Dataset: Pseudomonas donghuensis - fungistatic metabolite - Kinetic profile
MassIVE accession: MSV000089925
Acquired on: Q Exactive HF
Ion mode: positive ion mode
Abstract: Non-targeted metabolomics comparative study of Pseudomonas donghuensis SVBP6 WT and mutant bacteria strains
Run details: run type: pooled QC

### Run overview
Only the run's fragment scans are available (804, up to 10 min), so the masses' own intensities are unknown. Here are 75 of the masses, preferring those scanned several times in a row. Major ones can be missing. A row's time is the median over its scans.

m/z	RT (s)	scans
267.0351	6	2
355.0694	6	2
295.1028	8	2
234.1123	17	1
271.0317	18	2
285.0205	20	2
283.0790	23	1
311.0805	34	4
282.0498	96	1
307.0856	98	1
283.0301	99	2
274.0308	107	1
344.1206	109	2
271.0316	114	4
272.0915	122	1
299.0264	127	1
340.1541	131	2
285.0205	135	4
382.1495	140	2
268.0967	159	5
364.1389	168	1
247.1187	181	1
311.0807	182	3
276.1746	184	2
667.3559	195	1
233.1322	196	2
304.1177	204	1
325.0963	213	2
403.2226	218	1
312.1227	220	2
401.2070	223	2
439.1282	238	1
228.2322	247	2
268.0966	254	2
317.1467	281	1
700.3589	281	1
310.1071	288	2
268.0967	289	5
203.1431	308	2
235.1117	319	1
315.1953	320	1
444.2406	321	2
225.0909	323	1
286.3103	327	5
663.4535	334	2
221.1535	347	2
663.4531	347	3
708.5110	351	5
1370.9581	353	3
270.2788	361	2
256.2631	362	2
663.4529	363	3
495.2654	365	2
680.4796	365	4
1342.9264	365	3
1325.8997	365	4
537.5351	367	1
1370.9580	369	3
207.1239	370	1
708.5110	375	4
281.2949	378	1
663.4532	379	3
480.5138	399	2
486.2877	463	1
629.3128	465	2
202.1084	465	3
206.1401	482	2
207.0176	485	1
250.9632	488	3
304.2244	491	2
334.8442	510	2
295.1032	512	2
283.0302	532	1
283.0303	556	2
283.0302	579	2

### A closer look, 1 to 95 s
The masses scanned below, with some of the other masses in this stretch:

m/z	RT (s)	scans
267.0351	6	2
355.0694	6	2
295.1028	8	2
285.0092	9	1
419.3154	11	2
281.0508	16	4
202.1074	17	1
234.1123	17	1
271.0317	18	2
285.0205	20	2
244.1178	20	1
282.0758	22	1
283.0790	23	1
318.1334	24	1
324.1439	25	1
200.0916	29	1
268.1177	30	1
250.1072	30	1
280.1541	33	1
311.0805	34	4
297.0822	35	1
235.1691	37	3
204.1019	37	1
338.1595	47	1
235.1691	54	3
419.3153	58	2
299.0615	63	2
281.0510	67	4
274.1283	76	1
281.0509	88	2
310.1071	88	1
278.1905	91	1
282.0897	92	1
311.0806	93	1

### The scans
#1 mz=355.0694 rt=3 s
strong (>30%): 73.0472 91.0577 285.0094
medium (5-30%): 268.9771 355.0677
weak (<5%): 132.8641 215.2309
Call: Reads as siloxane background ion.

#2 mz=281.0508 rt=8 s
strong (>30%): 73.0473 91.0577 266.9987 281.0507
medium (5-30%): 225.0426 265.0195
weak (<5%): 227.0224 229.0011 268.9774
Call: Reads as siloxane background ion.

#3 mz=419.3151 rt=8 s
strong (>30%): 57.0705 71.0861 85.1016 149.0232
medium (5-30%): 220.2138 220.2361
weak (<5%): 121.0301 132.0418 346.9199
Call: Likely formula C26H42O4 ([M+H]+, ion C26H43O4+). Class: Benzene and substituted derivatives.
Peaks: 149.0232 C8H5O3+; 85.1016 C6H13+; 71.0861 C5H11+; 57.0705 C4H9+

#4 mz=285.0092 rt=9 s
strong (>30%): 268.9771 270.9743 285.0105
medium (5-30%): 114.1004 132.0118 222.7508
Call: Reads as inorganic or metal-containing ion.

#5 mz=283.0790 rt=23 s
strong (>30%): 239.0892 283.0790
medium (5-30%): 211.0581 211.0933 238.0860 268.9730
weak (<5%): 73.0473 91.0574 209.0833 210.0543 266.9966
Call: Ion formula C16H12NO4+; adduct and structure open. What was isolated is the M+1 isotope of that ion.

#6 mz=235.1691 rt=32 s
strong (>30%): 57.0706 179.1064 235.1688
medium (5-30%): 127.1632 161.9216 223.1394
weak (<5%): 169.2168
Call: [M+H]+ of C15H22O2; best candidate, uncertain: 3,5-Ditert-butyl-4-hydroxybenzaldehyde, CC(C)(C)c1cc(C=O)cc(C(C)(C)C)c1O.
Possible structures for C15H22O2 [M+H]+ (probability): 3,5-Ditert-butyl-4-hydroxybenzaldehyde, CC(C)(C)c1cc(C=O)cc(C(C)(C)C)c1O: 53%; 3,5-Di-tert-butylsalicylaldehyde, CC(C)(C)c1cc(C=O)c(O)c(C(C)(C)C)c1: 8%; not listed: 39%
Peaks: 235.1688 C15H23O2+ precursor; 179.1064 C11H15O2+ loss of C4H8; 57.0706 C4H9+

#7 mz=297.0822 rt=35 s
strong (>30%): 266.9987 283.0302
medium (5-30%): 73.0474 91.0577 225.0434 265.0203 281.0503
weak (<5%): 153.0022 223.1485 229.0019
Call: Reads as iron adduct ion (FeC10H25O4S+).

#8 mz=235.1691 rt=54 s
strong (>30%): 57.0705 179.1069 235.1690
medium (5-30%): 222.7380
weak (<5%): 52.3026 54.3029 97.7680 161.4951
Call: [M+H]+ of C15H22O2, probably 3,5-Ditert-butyl-4-hydroxybenzaldehyde, CC(C)(C)c1cc(C=O)cc(C(C)(C)C)c1O.
Possible structures for C15H22O2 [M+H]+ (probability): 3,5-Ditert-butyl-4-hydroxybenzaldehyde, CC(C)(C)c1cc(C=O)cc(C(C)(C)C)c1O: 88%; 3,5-Di-tert-butylsalicylaldehyde, CC(C)(C)c1cc(C=O)c(O)c(C(C)(C)C)c1: 6%; not listed: 6%
Peaks: 235.1690 C15H23O2+ precursor; 179.1069 C11H15O2+ (*c1cc(C=O)cc(C(C)(C)C)c1O); 57.0705 C4H9+ (*C(C)(C)C)

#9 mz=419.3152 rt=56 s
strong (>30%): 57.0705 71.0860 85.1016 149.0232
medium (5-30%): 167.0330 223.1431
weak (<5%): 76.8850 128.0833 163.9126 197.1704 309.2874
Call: Likely formula C26H42O4 ([M+H]+, ion C26H43O4+). Class: Benzene and substituted derivatives.
Peaks: 167.0330 C8H7O4+; 149.0232 C8H5O3+; 85.1016 C6H13+; 71.0860 C5H11+; 57.0705 C4H9+

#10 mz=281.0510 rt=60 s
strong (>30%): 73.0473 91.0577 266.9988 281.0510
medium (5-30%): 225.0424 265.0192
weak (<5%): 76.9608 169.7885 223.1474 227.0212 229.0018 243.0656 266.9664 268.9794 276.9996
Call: Reads as siloxane background ion.

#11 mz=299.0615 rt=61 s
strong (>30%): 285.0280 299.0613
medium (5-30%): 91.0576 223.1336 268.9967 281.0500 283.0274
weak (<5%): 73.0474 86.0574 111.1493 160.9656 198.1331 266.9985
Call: Reads as metal adduct ion.

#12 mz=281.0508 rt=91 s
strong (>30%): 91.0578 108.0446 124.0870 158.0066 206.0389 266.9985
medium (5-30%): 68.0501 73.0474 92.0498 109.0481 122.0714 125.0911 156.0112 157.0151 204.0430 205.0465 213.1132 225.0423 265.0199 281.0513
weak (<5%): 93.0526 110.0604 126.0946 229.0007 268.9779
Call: Reads as siloxane background ion. This scan alone may not settle the call.

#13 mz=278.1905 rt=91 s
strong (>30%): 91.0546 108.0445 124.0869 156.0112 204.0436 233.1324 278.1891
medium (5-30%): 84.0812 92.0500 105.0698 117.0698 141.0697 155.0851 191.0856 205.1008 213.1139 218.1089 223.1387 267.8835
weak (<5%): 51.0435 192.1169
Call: Ion formula C20H24N+; adduct and structure open. Some main peaks are unassigned, so the spectrum may be mixed.

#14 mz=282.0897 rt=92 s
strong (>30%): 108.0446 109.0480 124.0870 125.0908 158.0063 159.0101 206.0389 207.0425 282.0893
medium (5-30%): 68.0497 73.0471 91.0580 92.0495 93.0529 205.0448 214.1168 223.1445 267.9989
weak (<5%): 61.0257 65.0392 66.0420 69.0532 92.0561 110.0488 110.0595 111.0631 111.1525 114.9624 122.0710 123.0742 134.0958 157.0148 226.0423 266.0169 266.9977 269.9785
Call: Low-mass fragments fit 124.0870 C6H10N3+, 108.0446 C6H6NO+, 92.0495 C6H6N+, 68.0497 C4H6N+.

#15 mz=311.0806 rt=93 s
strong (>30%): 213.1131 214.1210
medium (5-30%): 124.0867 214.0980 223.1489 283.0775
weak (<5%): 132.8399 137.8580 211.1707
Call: Ranked ion formulas (unconfirmed): C12H15N4O4S+ 0.69. If right, neutral C12H14N4O4S, [M+H]+. Assuming C12H15N4O4S+: fragments: 214.0980 C12H12N3O+, 213.1131 C12H13N4+, 124.0867 C6H10N3+.

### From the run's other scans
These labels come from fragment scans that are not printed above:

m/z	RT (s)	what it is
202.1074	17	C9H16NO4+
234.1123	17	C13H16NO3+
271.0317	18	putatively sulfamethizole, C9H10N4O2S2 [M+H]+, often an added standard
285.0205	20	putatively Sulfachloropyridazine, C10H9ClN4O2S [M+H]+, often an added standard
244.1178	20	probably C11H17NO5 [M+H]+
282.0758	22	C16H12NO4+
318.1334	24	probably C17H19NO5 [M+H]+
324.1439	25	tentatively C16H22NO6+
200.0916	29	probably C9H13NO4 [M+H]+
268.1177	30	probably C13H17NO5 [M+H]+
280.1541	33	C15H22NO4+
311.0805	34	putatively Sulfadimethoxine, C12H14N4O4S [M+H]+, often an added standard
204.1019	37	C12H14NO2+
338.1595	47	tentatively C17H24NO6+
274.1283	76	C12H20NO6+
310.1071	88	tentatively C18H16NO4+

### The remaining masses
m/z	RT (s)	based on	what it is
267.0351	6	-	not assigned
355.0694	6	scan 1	probably a siloxane background ion
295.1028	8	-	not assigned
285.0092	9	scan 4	probably an inorganic or metal-containing ion
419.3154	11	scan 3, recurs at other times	probably C26H42O4 [M+H]+ (perhaps background, or a peak's tail)
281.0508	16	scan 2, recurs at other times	probably a siloxane background ion (perhaps background, or a peak's tail)
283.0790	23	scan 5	perhaps an isotope peak of C16H12NO4+
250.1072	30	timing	probably [M+H-H2O]+ of the molecule that gives 268.1177 (C13H17NO5)
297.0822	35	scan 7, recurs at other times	probably an iron adduct ion (perhaps background, or a peak's tail)
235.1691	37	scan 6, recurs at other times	tentatively 3,5-Ditert-butyl-4-hydroxybenzaldehyde, C15H22O2 [M+H]+, usually a lab contaminant (perhaps background, or a peak's tail)
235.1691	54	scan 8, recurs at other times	likely 3,5-Ditert-butyl-4-hydroxybenzaldehyde, C15H22O2 [M+H]+, usually a lab contaminant (perhaps background, or a peak's tail)
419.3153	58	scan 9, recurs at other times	probably C26H42O4 [M+H]+ (perhaps background, or a peak's tail)
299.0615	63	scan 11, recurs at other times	probably a metal adduct ion (perhaps background, or a peak's tail)
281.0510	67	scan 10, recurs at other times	probably a siloxane background ion (perhaps background, or a peak's tail)
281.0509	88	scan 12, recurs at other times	probably a siloxane background ion (perhaps background, or a peak's tail)
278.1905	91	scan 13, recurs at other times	probably C20H24N+ (the spectrum may be mixed) (perhaps background, or a peak's tail)
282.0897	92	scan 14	not assigned
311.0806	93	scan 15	not assigned

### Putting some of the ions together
- At 30 s, 2 masses probably come from one molecule, C13H17NO5: 268.1177 [M+H]+ and 250.1072 [M+H-H2O]+.